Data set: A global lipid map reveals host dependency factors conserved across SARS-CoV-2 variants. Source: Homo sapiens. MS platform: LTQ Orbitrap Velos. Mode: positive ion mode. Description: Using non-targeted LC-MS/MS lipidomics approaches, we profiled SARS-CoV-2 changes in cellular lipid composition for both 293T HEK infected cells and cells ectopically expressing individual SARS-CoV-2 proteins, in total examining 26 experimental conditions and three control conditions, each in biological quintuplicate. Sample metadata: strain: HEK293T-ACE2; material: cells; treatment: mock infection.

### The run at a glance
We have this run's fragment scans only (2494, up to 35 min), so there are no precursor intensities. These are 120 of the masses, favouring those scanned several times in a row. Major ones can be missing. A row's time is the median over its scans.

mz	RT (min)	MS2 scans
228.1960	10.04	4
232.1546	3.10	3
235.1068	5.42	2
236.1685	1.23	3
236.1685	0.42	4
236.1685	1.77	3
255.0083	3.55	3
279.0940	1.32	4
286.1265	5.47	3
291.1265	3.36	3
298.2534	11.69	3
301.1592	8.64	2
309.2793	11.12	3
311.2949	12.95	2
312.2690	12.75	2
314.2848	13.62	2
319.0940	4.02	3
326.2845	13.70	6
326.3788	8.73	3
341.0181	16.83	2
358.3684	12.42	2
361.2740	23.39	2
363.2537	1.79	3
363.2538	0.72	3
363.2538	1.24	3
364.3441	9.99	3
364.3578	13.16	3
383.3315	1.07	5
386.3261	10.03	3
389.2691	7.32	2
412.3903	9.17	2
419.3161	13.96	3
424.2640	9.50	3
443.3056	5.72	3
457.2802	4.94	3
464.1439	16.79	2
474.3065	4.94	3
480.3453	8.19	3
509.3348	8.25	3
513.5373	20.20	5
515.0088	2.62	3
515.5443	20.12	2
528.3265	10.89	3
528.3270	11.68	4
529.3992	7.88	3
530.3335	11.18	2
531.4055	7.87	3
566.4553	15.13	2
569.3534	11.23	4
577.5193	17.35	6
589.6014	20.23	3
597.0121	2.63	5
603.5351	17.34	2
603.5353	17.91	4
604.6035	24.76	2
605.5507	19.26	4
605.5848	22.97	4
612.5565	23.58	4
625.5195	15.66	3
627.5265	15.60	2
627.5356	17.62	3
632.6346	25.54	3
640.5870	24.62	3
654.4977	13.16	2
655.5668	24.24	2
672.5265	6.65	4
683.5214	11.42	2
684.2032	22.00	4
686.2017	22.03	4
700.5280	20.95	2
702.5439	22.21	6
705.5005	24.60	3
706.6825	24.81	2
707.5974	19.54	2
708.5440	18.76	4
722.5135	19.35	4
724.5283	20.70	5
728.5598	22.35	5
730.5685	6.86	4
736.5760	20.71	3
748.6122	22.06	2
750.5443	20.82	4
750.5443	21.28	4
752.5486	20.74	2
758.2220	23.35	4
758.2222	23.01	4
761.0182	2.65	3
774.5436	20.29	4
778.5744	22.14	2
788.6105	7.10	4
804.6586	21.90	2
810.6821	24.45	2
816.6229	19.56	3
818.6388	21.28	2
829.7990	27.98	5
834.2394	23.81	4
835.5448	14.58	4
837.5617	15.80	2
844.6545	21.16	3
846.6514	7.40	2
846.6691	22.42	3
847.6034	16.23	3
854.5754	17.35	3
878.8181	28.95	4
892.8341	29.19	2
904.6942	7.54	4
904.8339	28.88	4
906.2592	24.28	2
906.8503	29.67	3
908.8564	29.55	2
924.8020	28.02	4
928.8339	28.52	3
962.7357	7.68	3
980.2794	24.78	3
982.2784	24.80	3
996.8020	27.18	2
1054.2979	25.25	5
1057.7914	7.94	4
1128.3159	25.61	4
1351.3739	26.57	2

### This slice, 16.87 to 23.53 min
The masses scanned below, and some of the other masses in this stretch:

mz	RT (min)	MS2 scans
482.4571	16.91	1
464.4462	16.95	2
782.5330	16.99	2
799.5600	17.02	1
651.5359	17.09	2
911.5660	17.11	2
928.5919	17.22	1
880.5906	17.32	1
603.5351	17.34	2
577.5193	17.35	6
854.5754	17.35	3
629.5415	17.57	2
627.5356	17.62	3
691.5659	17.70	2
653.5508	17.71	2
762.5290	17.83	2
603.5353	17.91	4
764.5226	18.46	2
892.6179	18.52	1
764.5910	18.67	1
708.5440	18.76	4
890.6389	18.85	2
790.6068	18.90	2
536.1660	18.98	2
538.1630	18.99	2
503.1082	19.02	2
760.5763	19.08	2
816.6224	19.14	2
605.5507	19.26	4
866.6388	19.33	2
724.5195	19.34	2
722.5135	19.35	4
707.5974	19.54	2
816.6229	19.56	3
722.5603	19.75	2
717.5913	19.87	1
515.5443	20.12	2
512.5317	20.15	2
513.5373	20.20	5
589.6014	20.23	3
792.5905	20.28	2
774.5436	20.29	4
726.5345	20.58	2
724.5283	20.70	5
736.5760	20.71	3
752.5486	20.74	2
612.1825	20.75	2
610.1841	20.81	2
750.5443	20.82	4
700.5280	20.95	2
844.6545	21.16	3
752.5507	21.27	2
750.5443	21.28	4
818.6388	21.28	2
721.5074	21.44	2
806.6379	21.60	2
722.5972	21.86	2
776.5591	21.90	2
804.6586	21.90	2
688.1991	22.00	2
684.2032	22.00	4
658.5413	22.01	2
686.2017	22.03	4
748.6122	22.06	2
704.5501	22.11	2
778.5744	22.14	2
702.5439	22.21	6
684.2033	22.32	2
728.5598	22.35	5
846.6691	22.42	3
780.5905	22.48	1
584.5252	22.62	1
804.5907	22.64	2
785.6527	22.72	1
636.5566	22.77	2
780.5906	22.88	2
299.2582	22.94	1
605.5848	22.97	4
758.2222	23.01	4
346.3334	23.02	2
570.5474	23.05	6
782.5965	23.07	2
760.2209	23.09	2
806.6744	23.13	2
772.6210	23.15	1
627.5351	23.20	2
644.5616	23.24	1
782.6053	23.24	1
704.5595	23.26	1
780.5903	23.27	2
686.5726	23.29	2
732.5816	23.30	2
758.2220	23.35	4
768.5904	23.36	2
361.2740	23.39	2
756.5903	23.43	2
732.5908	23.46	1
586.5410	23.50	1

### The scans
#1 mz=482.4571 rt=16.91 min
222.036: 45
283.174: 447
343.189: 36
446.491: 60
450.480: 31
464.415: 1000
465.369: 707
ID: Ion formula probably C30H60NO3+. This ion alone may not settle the call. Much of the strong signal is not assigned to this ion.

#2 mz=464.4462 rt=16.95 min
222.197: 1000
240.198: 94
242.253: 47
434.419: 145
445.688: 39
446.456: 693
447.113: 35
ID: Composition C30H58NO2+; not identified further. This scan alone may not settle the call.

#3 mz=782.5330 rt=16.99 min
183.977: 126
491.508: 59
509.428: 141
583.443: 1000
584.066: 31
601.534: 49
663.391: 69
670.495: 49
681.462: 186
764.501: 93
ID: Ion formula probably C43H77NO9P+. This scan alone may not settle the call.

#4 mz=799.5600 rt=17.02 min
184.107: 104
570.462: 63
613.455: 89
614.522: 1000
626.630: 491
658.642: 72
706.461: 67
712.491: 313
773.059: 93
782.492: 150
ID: Ion formula probably C43H80N2O9P+.
Peaks: 613.455: C30H66N2O8P+; 712.491: C39H71NO8P+ (C4H9NO lost)

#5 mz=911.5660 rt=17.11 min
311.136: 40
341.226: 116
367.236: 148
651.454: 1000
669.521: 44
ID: Composition C49H84O13P+; not identified further. This scan alone may not settle the call.

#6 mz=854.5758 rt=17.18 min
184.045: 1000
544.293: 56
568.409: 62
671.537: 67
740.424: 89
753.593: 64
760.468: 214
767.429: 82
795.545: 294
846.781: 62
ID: Ion formula probably C43H85NO13P+. This scan alone may not settle the call. (p = 0.72).
Peaks: 184.045: C4H10NO7+; 671.537: C39H76O6P+

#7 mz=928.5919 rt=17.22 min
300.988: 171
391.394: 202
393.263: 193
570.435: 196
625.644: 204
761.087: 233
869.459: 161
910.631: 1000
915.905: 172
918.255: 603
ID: Ion formula probably C49H87NO13P+. Much of the strong signal is not assigned to this ion.

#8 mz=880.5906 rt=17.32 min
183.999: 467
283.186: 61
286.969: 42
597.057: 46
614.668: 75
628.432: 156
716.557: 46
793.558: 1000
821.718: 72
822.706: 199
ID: A weak lead: PI 36:2, C45H83O13P, [M+NH4]+. This scan alone may not settle the call. (p = 0.69).
Peaks: 793.558: C42H82O11P+ (C3H5NO2 lost)

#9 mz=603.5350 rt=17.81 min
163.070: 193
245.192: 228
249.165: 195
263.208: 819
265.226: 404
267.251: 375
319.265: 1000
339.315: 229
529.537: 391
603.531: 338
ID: Ion formula probably C39H71O4+. Much of the strong signal is not assigned to this ion.

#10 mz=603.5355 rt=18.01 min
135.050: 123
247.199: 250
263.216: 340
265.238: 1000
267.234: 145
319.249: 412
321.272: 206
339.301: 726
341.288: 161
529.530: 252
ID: Composition C39H71O4+; not identified further. This scan alone may not settle the call. Much of the strong signal is not assigned to this ion.

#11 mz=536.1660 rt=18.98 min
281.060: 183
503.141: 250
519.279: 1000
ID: Reads as siloxane background ion. This scan alone may not settle the call. (p = 0.93)

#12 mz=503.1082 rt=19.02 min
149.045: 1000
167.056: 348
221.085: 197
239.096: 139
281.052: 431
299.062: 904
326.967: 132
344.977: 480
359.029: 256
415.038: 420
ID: Small ions: 149.045 C5H9O5+. Formula: undetermined. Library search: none.

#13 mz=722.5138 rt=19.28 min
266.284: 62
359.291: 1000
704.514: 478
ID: Ion formula probably C41H73NO7P+. This scan alone may not settle the call. Much of the strong signal is not assigned to this ion.

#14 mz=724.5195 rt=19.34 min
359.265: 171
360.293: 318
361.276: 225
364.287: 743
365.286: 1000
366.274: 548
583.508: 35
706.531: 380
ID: Ion formula probably C41H73NO7P+. The selected precursor is its M+2 isotope peak.

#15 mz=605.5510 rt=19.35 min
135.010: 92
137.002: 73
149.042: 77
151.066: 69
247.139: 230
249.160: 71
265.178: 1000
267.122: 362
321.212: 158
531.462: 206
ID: Composition C39H73O4+; not identified further. This scan alone may not settle the call.

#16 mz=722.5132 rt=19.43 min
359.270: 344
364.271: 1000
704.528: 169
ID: Ion formula probably C41H73NO7P+. This scan alone may not settle the call.

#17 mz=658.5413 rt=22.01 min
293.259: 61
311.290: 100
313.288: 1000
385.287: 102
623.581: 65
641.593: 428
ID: Composition C41H72NO5+; not identified further. This scan alone may not settle the call.

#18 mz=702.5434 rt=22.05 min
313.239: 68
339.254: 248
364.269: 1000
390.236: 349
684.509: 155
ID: Ion formula probably C39H77NO7P+.

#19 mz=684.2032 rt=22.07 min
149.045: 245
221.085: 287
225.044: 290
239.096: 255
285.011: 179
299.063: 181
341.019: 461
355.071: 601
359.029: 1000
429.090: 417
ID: Reads as siloxane background ion. (p = 0.95)

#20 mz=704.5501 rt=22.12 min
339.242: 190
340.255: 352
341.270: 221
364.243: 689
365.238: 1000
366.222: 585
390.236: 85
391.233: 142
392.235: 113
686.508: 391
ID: Ion formula probably C39H77NO7P+. The selected precursor is its M+2 isotope peak.

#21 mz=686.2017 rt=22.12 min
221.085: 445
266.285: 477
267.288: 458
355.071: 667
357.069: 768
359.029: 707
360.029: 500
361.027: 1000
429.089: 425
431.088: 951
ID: Reads as siloxane background ion. (p = 0.95)

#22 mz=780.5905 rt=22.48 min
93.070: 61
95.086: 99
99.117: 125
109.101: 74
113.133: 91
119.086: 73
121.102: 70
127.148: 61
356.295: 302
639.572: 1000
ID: [M+H]+ of PE O-40:5, C45H82NO7P. (p = 0.96).
Peaks: 93.070: C7H9+; 95.086: C7H11+; 99.117: C7H15+; 109.101: C8H13+; 113.133: C8H17+; 119.086: C9H11+; 121.102: C9H13+; 127.148: C9H19+; 356.295: C24H38NO+; 639.572: C43H75O3+

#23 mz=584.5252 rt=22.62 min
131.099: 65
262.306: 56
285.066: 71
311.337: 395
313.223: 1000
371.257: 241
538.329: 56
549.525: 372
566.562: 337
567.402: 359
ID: Ion formula probably C35H70NO5+. Much of the strong signal is not assigned to this ion.

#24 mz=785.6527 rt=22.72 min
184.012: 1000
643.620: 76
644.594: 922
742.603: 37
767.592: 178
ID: Ion formula probably C45H90N2O6P+. This scan alone may not settle the call.

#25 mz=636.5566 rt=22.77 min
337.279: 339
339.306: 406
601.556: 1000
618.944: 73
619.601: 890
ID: Reads as inorganic or metal-containing ion. (p = 0.80)

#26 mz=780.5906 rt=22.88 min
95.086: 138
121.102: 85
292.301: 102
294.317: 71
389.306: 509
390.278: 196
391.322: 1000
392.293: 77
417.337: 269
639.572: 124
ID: Ion C45H83NO7P+, likely [M+H]+ of C45H82NO7P; structure open. (p = 0.95). Likely class: Glycerophospholipids.
Peaks: 95.086: C7H11+; 121.102: C9H13+; 292.301: C20H38N+; 294.317: C20H40N+; 389.306: C25H41O3+; 390.278: C20H41NO4P+; 391.322: C25H43O3+; 392.293: C20H43NO4P+; 417.337: C27H45O3+; 639.572: C43H75O3+

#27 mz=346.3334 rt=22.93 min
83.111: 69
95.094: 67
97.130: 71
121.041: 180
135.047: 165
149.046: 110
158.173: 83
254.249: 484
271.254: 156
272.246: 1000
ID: Formula: undetermined. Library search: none.

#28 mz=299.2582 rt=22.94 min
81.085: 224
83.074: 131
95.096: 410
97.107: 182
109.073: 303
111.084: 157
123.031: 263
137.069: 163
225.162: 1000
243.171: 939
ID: Composition C18H35O3+; not identified further. This scan alone may not settle the call. Much of the strong signal is not assigned to this ion.

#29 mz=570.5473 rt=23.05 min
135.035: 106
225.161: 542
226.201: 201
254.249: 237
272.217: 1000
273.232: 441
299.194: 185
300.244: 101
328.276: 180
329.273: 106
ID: Ion formula probably C35H72NO4+. This scan alone may not settle the call. Much of the strong signal is not assigned to this ion.

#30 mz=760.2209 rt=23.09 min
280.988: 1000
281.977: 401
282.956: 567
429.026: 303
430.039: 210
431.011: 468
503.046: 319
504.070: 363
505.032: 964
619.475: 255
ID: Reads as siloxane background ion. This scan alone may not settle the call. (p = 0.93)

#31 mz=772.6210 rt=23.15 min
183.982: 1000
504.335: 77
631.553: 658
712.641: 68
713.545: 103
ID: Ion formula probably C44H87NO7P+. This scan alone may not settle the call. Much of the strong signal is not assigned to this ion.

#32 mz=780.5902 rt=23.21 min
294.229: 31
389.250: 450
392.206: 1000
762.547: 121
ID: Ion formula probably C45H83NO7P+. This scan alone may not settle the call.

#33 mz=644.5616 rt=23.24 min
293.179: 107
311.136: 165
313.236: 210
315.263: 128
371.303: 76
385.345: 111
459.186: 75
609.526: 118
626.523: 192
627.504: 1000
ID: Ion formula probably C41H74NO4+. This ion alone may not settle the call. Much of the strong signal is not assigned to this ion.

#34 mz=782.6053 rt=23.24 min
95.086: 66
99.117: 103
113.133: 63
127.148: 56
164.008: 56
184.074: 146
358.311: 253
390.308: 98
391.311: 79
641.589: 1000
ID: Composition C45H85NO7P+; not identified further. (p = 1.00).
Peaks: 95.086: C7H11+; 99.117: C7H15+; 113.133: C8H17+; 127.148: C9H19+; 184.074: C5H15NO4P+; 358.311: C24H40NO+; 641.589: C43H77O3+

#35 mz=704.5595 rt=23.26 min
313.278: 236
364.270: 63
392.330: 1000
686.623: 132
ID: Probably PE O-34:1, C39H78NO7P, as [M+H]+. This scan alone may not settle the call. (p = 0.84).
Peaks: 313.278: C22H35N+•; 392.330: C21H47NO3P+

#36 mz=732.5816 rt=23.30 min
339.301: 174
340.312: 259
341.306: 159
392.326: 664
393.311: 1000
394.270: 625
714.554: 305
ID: Ion formula probably C41H81NO7P+. The selected precursor is its M+2 isotope peak.

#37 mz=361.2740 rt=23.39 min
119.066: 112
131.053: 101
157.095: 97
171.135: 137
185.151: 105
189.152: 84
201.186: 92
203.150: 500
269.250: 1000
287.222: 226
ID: Ion formula probably C23H37O3+. Much of the strong signal is not assigned to this ion.

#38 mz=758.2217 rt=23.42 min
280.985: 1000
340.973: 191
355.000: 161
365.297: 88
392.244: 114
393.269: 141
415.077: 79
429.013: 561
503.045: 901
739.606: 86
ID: Reads as siloxane background ion. This scan alone may not settle the call. (p = 0.93)

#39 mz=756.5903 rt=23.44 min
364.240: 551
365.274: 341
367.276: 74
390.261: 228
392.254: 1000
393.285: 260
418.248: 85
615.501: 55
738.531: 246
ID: Ion formula probably C43H83NO7P+. This scan alone may not settle the call.

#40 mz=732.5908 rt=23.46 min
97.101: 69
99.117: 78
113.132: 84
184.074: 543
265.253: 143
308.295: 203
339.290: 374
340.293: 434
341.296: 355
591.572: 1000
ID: Ion formula probably C41H83NO7P+. (p = 0.81). Likely class: Glycerophospholipids.
Peaks: 97.101: C7H13+; 99.117: C7H15+; 113.132: C8H17+; 184.074: C5H15NO4P+; 265.253: C18H33O+; 308.295: C20H38NO+; 339.290: C21H39O3+; 591.572: C39H75O3+

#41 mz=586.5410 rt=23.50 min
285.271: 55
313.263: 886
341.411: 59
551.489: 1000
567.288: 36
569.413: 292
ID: Ion formula probably C35H72NO5+.

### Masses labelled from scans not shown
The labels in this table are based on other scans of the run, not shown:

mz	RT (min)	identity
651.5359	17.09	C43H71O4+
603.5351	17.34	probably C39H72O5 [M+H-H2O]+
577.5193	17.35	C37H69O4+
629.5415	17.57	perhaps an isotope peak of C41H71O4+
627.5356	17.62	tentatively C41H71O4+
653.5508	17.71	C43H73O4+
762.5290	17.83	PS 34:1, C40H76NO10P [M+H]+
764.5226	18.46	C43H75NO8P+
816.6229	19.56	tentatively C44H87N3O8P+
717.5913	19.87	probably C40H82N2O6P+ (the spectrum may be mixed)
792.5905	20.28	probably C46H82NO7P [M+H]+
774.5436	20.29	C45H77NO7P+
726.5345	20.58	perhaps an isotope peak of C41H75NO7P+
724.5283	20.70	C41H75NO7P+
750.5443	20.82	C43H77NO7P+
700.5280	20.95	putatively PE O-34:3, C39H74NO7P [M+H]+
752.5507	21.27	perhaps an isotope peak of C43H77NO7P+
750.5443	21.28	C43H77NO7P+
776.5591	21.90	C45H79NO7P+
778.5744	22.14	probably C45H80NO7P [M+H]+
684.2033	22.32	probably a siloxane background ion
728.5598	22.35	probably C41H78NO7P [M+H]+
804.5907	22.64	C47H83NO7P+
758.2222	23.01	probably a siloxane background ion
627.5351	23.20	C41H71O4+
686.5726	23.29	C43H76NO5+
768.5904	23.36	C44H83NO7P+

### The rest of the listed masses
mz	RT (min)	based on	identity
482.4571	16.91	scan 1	tentatively C30H60NO3+ (the spectrum may be mixed)
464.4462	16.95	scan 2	probably C30H58NO2+
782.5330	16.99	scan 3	tentatively C43H77NO9P+
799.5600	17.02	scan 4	tentatively C43H80N2O9P+
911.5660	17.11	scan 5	probably C49H84O13P+
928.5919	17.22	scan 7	tentatively C49H87NO13P+ (the spectrum may be mixed)
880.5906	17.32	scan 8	tentatively PI 36:2, C45H83O13P [M+NH4]+
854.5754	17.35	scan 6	tentatively C43H85NO13P+
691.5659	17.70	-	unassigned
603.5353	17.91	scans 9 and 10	tentatively C39H71O4+ (the spectrum may be mixed)
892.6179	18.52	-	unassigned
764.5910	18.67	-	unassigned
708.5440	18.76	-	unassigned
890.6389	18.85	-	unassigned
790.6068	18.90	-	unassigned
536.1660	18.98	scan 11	probably a siloxane background ion
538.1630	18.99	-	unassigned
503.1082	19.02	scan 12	unassigned
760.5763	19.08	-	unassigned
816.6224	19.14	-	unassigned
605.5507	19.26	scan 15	probably C39H73O4+
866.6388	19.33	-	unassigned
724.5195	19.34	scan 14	perhaps an isotope peak of C41H73NO7P+
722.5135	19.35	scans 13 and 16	tentatively C41H73NO7P+ (the spectrum may be mixed)
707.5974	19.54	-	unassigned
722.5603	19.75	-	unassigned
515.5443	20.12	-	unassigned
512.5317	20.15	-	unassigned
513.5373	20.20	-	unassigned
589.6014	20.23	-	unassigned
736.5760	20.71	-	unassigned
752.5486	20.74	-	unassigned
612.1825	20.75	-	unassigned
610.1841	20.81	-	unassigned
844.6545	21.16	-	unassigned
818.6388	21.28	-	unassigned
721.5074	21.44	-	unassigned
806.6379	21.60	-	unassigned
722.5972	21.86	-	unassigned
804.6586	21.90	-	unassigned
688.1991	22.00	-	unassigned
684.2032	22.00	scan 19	probably a siloxane background ion
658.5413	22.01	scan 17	probably C41H72NO5+
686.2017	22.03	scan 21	probably a siloxane background ion
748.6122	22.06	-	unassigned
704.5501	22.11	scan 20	perhaps an isotope peak of C39H77NO7P+
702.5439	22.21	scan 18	tentatively C39H77NO7P+
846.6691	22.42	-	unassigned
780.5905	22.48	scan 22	PE O-40:5, C45H82NO7P [M+H]+
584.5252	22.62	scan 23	tentatively C35H70NO5+ (the spectrum may be mixed)
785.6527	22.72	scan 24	tentatively C45H90N2O6P+
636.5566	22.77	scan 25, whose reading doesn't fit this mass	unassigned
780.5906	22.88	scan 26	probably C45H82NO7P [M+H]+
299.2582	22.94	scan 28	probably C18H35O3+ (the spectrum may be mixed)
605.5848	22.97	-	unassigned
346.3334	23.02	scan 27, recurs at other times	unassigned (perhaps background, or a peak's tail)
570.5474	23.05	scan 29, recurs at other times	tentatively C35H72NO4+ (the spectrum may be mixed) (perhaps background, or a peak's tail)
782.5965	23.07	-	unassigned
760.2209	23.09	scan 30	probably a siloxane background ion
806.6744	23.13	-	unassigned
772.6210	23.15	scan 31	tentatively C44H87NO7P+ (the spectrum may be mixed)
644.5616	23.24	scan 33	tentatively C41H74NO4+ (the spectrum may be mixed)
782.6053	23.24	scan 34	C45H85NO7P+
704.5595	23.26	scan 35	likely PE O-34:1, C39H78NO7P [M+H]+
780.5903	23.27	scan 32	tentatively C45H83NO7P+
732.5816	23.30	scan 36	perhaps an isotope peak of C41H81NO7P+
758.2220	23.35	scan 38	probably a siloxane background ion
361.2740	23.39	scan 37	tentatively C23H37O3+ (the spectrum may be mixed)
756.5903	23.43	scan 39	tentatively C43H83NO7P+
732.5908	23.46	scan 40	tentatively C41H83NO7P+
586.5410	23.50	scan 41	tentatively C35H72NO5+